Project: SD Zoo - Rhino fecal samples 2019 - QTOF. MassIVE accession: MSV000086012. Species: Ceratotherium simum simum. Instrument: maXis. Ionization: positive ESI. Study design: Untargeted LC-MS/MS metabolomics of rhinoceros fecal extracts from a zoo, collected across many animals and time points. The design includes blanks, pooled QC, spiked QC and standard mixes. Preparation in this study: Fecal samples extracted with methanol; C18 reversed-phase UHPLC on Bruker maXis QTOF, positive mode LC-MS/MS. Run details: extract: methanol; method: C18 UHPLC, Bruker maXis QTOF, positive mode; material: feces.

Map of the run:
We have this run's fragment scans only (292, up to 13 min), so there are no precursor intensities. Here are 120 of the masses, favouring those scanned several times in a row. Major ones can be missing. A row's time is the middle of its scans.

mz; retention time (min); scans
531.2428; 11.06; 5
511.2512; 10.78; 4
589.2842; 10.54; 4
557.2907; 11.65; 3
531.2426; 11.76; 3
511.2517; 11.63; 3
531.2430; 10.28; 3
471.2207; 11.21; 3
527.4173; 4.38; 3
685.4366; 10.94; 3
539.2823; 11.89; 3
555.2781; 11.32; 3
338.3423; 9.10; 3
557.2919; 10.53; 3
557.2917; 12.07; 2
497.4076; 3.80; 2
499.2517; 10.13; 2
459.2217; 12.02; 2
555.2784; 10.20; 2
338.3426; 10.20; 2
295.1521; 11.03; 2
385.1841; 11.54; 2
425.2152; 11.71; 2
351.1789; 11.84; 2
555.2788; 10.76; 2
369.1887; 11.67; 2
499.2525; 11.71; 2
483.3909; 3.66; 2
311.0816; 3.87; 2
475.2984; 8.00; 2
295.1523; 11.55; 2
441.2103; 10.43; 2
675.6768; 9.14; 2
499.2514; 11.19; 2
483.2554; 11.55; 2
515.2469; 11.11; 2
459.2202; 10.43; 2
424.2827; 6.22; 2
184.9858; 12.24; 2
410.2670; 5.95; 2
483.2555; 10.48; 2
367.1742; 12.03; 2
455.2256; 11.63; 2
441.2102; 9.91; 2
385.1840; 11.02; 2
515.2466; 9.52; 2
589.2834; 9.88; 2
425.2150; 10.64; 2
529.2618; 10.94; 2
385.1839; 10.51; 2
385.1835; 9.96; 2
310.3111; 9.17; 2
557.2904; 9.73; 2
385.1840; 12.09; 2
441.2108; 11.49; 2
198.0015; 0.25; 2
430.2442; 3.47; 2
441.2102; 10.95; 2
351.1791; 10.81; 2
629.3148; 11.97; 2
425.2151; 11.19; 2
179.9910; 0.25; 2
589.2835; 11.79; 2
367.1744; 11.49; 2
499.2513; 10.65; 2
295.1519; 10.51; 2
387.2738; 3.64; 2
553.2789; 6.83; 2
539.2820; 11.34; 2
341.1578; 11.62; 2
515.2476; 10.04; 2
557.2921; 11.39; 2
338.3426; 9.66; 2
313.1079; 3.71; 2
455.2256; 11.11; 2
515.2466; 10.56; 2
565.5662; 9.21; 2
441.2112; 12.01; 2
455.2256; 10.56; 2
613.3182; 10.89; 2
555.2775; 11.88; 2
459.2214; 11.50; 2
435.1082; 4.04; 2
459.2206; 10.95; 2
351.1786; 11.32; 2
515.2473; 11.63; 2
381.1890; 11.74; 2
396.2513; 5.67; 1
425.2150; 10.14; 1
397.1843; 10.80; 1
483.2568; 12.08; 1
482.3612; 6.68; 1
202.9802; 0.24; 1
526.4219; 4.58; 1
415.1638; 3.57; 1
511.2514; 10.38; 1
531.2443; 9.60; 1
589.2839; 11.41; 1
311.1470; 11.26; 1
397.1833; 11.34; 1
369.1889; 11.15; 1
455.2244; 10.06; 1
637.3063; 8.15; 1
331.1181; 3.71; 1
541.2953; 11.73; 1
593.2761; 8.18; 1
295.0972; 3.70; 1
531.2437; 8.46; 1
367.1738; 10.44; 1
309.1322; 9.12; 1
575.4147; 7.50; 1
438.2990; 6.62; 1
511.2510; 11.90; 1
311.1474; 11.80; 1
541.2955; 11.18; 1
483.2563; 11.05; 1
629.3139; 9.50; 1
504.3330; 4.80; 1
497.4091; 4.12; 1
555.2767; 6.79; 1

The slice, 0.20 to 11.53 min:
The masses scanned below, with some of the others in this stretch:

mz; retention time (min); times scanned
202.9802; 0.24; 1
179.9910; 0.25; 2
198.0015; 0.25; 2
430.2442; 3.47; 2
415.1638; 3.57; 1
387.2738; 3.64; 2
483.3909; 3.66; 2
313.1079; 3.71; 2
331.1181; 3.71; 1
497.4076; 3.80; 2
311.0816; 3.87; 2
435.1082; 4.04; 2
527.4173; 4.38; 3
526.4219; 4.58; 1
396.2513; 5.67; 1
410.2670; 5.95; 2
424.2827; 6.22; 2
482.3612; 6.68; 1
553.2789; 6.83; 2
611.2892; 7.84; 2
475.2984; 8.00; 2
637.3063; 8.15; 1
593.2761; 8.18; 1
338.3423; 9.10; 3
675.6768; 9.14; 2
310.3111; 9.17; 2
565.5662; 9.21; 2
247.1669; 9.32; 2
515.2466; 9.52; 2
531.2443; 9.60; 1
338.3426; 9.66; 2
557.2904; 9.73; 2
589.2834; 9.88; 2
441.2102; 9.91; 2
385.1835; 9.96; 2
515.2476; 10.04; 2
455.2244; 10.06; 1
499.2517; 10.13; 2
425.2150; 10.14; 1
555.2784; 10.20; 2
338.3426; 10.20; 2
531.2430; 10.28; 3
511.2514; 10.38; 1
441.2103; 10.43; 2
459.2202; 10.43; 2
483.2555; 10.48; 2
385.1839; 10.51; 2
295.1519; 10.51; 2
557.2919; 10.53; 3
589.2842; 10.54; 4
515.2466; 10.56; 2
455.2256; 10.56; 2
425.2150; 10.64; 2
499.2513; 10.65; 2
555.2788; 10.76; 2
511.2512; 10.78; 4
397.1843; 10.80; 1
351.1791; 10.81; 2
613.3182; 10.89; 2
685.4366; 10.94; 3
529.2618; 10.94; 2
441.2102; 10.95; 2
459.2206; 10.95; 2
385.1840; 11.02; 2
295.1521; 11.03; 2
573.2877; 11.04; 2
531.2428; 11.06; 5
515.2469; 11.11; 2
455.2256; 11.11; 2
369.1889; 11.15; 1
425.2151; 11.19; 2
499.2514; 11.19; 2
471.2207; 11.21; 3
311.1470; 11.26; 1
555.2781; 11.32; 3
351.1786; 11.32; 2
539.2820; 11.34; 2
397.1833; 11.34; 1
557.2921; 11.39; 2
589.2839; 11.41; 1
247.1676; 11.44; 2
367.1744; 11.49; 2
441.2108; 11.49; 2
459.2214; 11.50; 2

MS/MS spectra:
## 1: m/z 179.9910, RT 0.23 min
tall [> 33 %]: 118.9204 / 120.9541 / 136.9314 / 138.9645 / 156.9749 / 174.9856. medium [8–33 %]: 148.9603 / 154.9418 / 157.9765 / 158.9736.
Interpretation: Likely inorganic or metal-containing ion.

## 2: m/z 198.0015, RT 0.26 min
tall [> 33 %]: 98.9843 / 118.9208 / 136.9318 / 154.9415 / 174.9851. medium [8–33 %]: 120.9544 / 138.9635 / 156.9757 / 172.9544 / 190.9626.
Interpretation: Likely inorganic or metal-containing ion.

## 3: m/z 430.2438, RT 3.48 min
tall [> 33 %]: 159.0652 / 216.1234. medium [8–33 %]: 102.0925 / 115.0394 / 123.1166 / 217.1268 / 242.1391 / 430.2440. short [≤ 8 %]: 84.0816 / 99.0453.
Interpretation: Likely COC(=O)CCC(=O)OCCN1C(C)(C)CC(OC(=O)CCC(=O)OC)CC1(C)C (C21H35NO8, [M+H]+). Likely class: Carboxylic acids and derivatives.
Ranked candidates for C21H35NO8 [M+H]+:
  COC(=O)CCC(=O)OCCN1C(C)(C)CC(OC(=O)CCC(=O)OC)CC1(C)C, p=78%
  none of these, p=22%
Peak assignments:
  84.0816: C5H10N+ tetrahydropyridinium (piperidine type)
  99.0453: C5H7O2+
  102.0925: C5H12NO+
  115.0394: C5H7O3+ (piece *C(=O)CCC(=O)OC)
  123.1166: C9H15+
  159.0652: C7H11O4+ (piece *CCOC(=O)CCC(=O)OC)
  216.1234: C10H18NO4+
  242.1391: C12H20NO4+
  430.2440: C21H36NO8+ precursor

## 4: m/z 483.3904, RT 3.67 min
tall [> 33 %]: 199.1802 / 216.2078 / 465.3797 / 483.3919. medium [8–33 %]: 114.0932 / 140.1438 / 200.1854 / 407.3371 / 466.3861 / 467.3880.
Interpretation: Neutral losses: H2O to 465.3797. Low-mass fragments fit 140.1438 C9H18N+. Ranked ion formulas (unconfirmed): C26H51N4O4+ 0.40. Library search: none.

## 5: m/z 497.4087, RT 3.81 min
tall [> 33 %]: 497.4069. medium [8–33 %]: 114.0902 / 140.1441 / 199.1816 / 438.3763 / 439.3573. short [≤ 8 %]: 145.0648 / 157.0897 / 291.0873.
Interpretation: Low-mass fragments fit 140.1441 C9H18N+. Ranked ion formulas (unconfirmed): C32H53N2O2+ 0.41. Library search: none.

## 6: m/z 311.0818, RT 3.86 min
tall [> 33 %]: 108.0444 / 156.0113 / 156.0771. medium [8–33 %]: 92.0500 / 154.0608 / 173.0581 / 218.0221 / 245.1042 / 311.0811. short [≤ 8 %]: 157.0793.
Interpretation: Likely Sulfadimethoxine, COc1cc(NS(=O)(=O)c2ccc(N)cc2)nc(OC)n1 (C12H14N4O4S, [M+H]+). Likely class: Benzene and substituted derivatives.
Ranked candidates for C12H14N4O4S [M+H]+:
  Sulfadimethoxine, COc1cc(NS(=O)(=O)c2ccc(N)cc2)nc(OC)n1, p=79%
  sulphamoprine, COc1cc(OC)nc(NS(=O)(=O)c2ccc(N)cc2)n1, p=9%
  Sulfadoxine, COc1ncnc(NS(=O)(=O)c2ccc(N)cc2)c1OC, p=5%
  none of these, p=7%
Peak assignments:
  92.0500: C6H6N+ (piece *c1ccc(N)cc1)
  108.0444: C6H6NO+
  154.0608: C6H8N3O2+ (piece *Nc1cc(OC)nc(OC)n1)
  156.0113: C6H6NO2S+ (piece *S(=O)(=O)c1ccc(N)cc1)
  156.0771: C6H10N3O2+ (piece *Nc1cc(OC)nc(OC)n1)
  218.0221: C6H8N3O4S+ (piece *S(=O)(=O)Nc1cc(OC)nc(OC)n1)
  245.1042: C12H13N4O2+
  311.0811: C12H15N4O4S+ precursor

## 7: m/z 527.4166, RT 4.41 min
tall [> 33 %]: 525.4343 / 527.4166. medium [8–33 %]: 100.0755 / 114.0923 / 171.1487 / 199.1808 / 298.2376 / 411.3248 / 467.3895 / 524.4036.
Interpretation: Best ion formula, uncertain: C28H55N4O5+.

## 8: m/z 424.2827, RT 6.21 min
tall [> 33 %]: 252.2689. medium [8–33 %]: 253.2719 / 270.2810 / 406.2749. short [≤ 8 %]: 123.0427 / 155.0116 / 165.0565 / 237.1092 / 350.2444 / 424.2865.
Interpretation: Likely the lipid LPE O-15:1 (C20H42NO6P, [M+H]+).
Peak assignments:
  252.2689: C17H34N+
  270.2810: C17H36NO+
  350.2444: C17H37NO4P+
  406.2749: C20H41NO5P+
  424.2865: C20H43NO6P+ precursor

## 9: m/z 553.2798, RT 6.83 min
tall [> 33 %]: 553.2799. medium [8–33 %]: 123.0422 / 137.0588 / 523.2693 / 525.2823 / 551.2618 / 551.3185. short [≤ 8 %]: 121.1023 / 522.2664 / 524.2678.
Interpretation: Best ion formula, uncertain: C30H42NaO8+. A better scan would help confirm this.
Peak assignments:
  121.1023: C9H13+
  523.2693: C29H40NaO7+
  525.2823: C29H42NaO7+
  553.2799: C30H42NaO8+ precursor

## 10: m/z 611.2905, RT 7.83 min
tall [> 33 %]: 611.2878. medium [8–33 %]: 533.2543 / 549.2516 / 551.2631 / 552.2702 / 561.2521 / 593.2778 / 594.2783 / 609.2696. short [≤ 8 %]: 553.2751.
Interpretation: Ion C35H39N4O6+, likely [M+H]+ of C35H38N4O6; structure open. Likely class: Tetrapyrroles and derivatives.
Peak assignments:
  533.2543: C33H33N4O3+
  549.2516: C33H33N4O4+
  551.2631: C33H35N4O4+
  561.2521: C34H33N4O4+
  593.2778: C35H37N4O5+
  611.2878: C35H39N4O6+ precursor

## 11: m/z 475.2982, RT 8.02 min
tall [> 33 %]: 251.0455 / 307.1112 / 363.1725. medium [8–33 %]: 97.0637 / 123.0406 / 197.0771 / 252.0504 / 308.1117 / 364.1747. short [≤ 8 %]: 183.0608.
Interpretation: Ion C28H44O4P+, likely [M+H]+ of C28H43O4P; structure open.
Ranked candidates for C28H43O4P [M+H]+:
  bis(2,4-ditert-butylphenyl) hydrogen phosphate, CC(C)(C)c1ccc(OP(=O)(O)Oc2ccc(C(C)(C)C)cc2C(C)(C)C)c(C(C)(C)C)c1, p=44%
  bis(2,6-ditert-butylphenyl) hydrogen phosphate, CC(C)(C)c1cccc(C(C)(C)C)c1OP(=O)(O)Oc1c(C(C)(C)C)cccc1C(C)(C)C, p=7%
  bis(4-tert-butylphenyl) 2-ethylhexyl phosphate, CCCCC(CC)COP(=O)(Oc1ccc(C(C)(C)C)cc1)Oc1ccc(C(C)(C)C)cc1, p=4%
  CC(C)(C)CC(C)(C)c1ccc(OP(=O)(O)Oc2ccc(C(C)(C)CC(C)(C)C)cc2)cc1, p=3%
  none of these, p=42%
Peak assignments:
  97.0637: C6H9O+
  251.0455: C12H12O4P+
  307.1112: C16H20O4P+
  363.1725: C20H28O4P+

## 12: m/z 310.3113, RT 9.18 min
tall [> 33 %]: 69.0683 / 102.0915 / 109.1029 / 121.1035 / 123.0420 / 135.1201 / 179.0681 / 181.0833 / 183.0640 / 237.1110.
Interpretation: Best ion formula, uncertain: C20H40NO+. A better scan would help confirm this. Some main peaks are unassigned, so the spectrum may be mixed.

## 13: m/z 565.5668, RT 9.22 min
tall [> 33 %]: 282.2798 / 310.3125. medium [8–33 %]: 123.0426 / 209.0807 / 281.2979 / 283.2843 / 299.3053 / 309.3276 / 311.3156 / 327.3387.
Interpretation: Best ion formula, uncertain: C36H73N2O2+. A better scan would help confirm this.
Ranked candidates for C36H72N2O2 [M+H]+:
  N-[2-(hexadecanoylamino)ethyl]octadecanamide, CCCCCCCCCCCCCCCCCC(=O)NCCNC(=O)CCCCCCCCCCCCCCC, p=15%
  N-[4-(hexadecanoylamino)butyl]hexadecanamide, CCCCCCCCCCCCCCCC(=O)NCCCCNC(=O)CCCCCCCCCCCCCCC, p=7%
  none of these, p=78%
Peak assignments:
  282.2798: C18H36NO+
  299.3053: C18H39N2O+
  309.3276: C20H41N2+
  310.3125: C20H40NO+
  327.3387: C20H43N2O+

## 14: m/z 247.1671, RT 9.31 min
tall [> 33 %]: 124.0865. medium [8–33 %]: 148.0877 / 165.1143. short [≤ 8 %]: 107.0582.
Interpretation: Best ion formula, uncertain: C12H19N6+.
Peak assignments:
  124.0865: C6H10N3+
  148.0877: C8H10N3+
  165.1143: C8H13N4+

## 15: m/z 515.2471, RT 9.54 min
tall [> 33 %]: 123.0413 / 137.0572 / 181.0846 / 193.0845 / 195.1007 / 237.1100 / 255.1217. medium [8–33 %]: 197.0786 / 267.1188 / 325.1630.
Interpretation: Best ion formula, uncertain: C23H40NaO11+. A better scan would help confirm this.

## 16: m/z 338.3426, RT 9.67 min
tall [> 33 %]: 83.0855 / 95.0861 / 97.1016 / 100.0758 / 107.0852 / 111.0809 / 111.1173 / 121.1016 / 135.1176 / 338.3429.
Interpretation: Ion C22H44NO+, likely [M+H]+ of C22H43NO; structure open. Likely class: Fatty Acyls.
Peak assignments:
  83.0855: C6H11+
  95.0861: C7H11+
  97.1016: C7H13+
  100.0758: C5H10NO+
  107.0852: C8H11+
  111.0809: C7H11O+
  111.1173: C8H15+
  121.1016: C9H13+
  135.1176: C10H15+
  338.3429: C22H44NO+ precursor

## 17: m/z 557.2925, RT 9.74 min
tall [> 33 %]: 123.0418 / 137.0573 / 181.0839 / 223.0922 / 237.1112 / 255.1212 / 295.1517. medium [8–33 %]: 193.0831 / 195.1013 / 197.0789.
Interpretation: Ranked ion formulas (unconfirmed): C26H46NaO11+ 0.09. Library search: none.

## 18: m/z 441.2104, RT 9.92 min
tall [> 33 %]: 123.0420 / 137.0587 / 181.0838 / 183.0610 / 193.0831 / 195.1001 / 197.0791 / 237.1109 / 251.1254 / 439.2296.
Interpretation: Ion C20H34NaO9+, likely [M+Na]+ of C20H34O9; structure open. A better scan would help confirm this.

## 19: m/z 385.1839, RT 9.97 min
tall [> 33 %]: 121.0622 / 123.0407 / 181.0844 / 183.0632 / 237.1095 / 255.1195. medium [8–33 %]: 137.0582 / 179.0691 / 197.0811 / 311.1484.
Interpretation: Best ion formula, uncertain: C17H30NaO8+. Another ion of the same compound would help confirm this.

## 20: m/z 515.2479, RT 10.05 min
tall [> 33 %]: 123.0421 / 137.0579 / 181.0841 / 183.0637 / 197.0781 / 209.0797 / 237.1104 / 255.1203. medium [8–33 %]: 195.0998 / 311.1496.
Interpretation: Best ion formula, uncertain: C21H35N6O9+. This spectrum alone may not be enough to confirm it.
Peak assignments:
  311.1496: C16H23O6+

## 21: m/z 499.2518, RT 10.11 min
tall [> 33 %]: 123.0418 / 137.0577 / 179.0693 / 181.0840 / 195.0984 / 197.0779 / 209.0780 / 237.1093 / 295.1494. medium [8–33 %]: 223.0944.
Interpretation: Ranked ion formulas (unconfirmed): C23H40NaO10+ 0.15. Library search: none.

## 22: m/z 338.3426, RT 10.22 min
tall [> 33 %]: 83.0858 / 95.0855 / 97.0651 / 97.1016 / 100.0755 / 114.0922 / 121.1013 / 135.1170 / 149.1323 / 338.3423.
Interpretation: Ion C22H44NO+, likely [M+H]+ of C22H43NO; structure open. Likely class: Fatty Acyls.
Peak assignments:
  83.0858: C6H11+
  95.0855: C7H11+
  97.0651: C6H9O+
  97.1016: C7H13+
  100.0755: C5H10NO+
  114.0922: C6H12NO+
  121.1013: C9H13+
  135.1170: C10H15+
  149.1323: C11H17+
  338.3423: C22H44NO+ precursor

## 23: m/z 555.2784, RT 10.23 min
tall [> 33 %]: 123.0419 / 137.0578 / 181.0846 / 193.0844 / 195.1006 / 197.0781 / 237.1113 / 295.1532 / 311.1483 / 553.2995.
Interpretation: Ranked ion formulas (unconfirmed): C26H44NaO11+ 0.12. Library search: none.

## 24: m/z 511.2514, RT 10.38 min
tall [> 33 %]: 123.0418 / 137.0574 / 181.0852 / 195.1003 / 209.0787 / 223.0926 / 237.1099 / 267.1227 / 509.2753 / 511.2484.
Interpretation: Best ion formula, uncertain: C22H35N6O8+. This spectrum alone may not be enough to confirm it.
Ranked candidates for C22H34N6O8 [M+H]+:
  CC(NC(=O)C1CCCN1C(=O)CNC(=O)C1CC(O)CN1C(=O)C1CCCN1C(=O)CN)C(=O)O, p=39%
  none of these, p=61%

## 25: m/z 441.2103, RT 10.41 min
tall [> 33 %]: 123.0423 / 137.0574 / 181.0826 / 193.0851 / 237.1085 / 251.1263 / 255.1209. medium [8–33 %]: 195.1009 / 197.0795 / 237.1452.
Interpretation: Ion C20H34NaO9+, likely [M+Na]+ of C20H34O9; structure open. A better scan would help confirm this.
Peak assignments:
  237.1452: C12H22NaO3+

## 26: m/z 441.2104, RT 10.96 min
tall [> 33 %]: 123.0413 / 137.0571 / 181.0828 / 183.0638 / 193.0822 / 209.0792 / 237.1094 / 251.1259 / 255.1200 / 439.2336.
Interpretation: Ion C20H34NaO9+, likely [M+Na]+ of C20H34O9; structure open. A better scan would help confirm this.

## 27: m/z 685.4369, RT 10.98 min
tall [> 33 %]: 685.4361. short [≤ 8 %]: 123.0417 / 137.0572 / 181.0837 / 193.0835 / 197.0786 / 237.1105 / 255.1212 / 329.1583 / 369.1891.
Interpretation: Ion formula C42H63NaO4P+; adduct and structure open. Another ion of the same compound would help confirm this.

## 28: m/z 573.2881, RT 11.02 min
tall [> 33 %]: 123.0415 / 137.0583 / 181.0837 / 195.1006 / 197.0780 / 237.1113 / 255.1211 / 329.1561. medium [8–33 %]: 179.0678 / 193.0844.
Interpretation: Ranked ion formulas (unconfirmed): C26H46NaO12+ 0.13. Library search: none.

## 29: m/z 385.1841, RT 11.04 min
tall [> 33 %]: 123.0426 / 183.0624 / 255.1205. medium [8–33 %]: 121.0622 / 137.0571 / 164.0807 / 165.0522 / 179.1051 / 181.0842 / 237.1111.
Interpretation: Best ion formula, uncertain: C17H30NaO8+.
Peak assignments:
  179.1051: C9H16NaO2+

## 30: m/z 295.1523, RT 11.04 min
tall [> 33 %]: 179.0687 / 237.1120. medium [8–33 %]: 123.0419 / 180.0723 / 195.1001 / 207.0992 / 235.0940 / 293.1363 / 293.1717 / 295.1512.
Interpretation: Best ion formula, uncertain: C14H24NaO5+.
Ranked candidates for C14H24O5 [M+Na]+:
  1,2-bis[(4S)-2,2-dimethyl-1,3-dioxolan-4-yl]but-3-en-2-ol, C=CC(O)(CC1COC(C)(C)O1)C1COC(C)(C)O1, p=16%
  none of these, p=84%
Peak assignments:
  207.0992: C10H16NaO3+
  235.0940: C11H16NaO4+

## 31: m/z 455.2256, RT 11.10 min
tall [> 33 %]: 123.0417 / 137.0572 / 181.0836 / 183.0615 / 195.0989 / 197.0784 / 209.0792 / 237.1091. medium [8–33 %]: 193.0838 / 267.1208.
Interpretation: Ion C21H36NaO9+, likely [M+Na]+ of C21H36O9; structure open. A better scan would help confirm this.

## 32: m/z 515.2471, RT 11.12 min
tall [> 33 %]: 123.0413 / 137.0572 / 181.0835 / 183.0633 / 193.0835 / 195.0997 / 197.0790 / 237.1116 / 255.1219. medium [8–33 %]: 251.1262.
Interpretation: Best ion formula, uncertain: C21H35N6O9+. This spectrum alone may not be enough to confirm it.

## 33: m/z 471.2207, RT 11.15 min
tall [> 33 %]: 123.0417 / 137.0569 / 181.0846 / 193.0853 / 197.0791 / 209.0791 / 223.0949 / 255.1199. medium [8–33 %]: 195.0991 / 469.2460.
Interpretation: Ranked ion formulas (unconfirmed): C21H36NaO10+ 0.09. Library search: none.

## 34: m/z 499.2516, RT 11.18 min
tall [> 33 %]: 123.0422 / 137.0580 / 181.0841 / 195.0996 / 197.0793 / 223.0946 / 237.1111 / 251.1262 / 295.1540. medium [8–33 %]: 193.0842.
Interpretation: Best ion formula, uncertain: C23H40NaO10+. A better scan would help confirm this.
Peak assignments:
  223.0946: C10H16NaO4+

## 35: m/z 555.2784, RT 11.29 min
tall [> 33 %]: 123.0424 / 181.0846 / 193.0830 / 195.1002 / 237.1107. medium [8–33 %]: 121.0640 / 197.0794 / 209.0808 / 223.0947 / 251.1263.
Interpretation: Ranked ion formulas (unconfirmed): C26H44NaO11+ 0.13. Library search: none.

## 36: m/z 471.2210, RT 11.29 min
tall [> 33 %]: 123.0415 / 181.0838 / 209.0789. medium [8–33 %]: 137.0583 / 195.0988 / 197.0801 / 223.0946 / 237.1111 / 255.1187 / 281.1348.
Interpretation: Ranked ion formulas (unconfirmed): C21H36NaO10+ 0.09. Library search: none.

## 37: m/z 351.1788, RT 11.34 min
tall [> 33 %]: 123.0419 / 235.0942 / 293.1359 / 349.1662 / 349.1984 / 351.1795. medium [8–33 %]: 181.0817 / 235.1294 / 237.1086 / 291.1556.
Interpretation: Ion C17H28NaO6+, likely [M+Na]+ of C17H28O6; structure open.
Peak assignments:
  235.0942: C11H16NaO4+
  291.1556: C15H24NaO4+
  293.1359: C14H22NaO5+
  351.1795: C17H28NaO6+ precursor

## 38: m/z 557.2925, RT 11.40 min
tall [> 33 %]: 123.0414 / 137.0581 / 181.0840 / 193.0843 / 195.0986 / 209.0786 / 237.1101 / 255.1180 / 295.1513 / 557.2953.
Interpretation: Ranked ion formulas (unconfirmed): C26H46NaO11+ 0.13. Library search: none.

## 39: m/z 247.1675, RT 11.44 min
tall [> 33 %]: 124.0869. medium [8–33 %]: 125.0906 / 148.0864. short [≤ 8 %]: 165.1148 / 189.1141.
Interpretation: Best ion formula, uncertain: C12H19N6+.
Peak assignments:
  124.0869: C6H10N3+
  148.0864: C8H10N3+
  165.1148: C8H13N4+

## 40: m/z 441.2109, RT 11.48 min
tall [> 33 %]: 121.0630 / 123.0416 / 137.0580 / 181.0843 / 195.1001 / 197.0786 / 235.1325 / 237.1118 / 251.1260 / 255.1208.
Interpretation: Ion C20H34NaO9+, likely [M+Na]+ of C20H34O9; structure open. A better scan would help confirm this.

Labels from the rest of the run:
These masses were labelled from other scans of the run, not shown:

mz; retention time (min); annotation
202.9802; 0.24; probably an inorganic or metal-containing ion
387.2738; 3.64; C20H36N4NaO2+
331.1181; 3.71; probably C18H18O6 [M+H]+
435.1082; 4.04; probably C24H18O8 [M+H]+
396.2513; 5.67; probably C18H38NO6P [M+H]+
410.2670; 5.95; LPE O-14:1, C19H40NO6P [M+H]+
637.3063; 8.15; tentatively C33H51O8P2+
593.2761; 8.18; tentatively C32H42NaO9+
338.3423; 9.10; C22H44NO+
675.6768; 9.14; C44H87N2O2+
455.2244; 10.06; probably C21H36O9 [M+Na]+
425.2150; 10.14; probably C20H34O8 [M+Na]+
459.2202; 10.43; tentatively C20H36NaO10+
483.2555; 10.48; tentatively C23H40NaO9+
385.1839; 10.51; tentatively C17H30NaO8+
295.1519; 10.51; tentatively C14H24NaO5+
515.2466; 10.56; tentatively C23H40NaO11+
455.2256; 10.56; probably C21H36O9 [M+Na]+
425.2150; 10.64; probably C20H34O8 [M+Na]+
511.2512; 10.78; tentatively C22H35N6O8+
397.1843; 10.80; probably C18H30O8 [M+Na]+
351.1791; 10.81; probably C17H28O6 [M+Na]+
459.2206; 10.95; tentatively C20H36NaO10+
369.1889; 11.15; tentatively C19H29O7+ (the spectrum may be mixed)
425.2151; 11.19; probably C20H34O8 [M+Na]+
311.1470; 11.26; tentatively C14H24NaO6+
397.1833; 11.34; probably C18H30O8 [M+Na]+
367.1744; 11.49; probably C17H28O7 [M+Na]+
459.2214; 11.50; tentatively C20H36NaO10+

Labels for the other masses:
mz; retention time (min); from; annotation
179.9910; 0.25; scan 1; probably an inorganic or metal-containing ion
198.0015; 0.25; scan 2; probably an inorganic or metal-containing ion
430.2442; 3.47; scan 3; likely COC(=O)CCC(=O)OCCN1C(C)(C)CC(OC(=O)CCC(=O)OC)CC1(C)C, C21H35NO8 [M+H]+, usually a lab contaminant
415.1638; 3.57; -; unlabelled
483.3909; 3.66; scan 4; unlabelled
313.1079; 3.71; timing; probably [M+H-H2O]+ of the molecule that gives 331.1181 (C18H18O6)
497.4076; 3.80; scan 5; unlabelled
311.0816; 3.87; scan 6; likely Sulfadimethoxine, C12H14N4O4S [M+H]+, often an added standard
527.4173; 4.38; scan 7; tentatively C28H55N4O5+
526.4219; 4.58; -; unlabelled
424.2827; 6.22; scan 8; likely LPE O-15:1, C20H42NO6P [M+H]+
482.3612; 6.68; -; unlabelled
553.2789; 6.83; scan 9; tentatively C30H42NaO8+
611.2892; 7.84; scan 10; probably C35H38N4O6 [M+H]+
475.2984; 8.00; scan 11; probably C28H43O4P [M+H]+
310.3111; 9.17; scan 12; tentatively C20H40NO+ (the spectrum may be mixed)
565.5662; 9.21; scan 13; tentatively C36H73N2O2+
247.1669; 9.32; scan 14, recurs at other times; tentatively C12H19N6+ (perhaps background, or a peak's tail)
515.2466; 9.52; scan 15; tentatively C23H40NaO11+
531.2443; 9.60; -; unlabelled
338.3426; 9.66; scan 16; probably C22H43NO [M+H]+
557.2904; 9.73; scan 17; unlabelled
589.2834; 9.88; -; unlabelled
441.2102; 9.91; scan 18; probably C20H34O9 [M+Na]+
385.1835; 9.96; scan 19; tentatively C17H30NaO8+
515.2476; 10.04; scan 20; tentatively C21H35N6O9+
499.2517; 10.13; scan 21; unlabelled
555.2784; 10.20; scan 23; unlabelled
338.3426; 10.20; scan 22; probably C22H43NO [M+H]+
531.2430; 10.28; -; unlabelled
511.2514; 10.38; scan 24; tentatively C22H35N6O8+
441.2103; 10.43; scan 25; probably C20H34O9 [M+Na]+
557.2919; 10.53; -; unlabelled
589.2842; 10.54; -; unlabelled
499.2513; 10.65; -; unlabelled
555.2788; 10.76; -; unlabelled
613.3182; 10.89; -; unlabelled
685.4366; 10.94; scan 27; probably C42H63NaO4P+
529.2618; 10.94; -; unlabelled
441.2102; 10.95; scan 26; probably C20H34O9 [M+Na]+
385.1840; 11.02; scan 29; tentatively C17H30NaO8+
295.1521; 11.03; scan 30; tentatively C14H24NaO5+
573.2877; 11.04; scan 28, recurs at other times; unlabelled (perhaps background, or a peak's tail)
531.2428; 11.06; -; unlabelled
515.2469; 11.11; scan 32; tentatively C21H35N6O9+
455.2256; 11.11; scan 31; probably C21H36O9 [M+Na]+
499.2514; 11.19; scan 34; tentatively C23H40NaO10+
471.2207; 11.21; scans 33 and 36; unlabelled
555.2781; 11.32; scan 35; unlabelled
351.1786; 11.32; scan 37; probably C17H28O6 [M+Na]+
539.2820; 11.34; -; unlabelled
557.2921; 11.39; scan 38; unlabelled
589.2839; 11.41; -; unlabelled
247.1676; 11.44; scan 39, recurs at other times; tentatively C12H19N6+ (perhaps background, or a peak's tail)
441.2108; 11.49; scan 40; probably C20H34O9 [M+Na]+

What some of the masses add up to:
- At 3.71 min, 2 masses probably come from one molecule, C18H18O6: 331.1181 [M+H]+ and 313.1079 [M+H-H2O]+.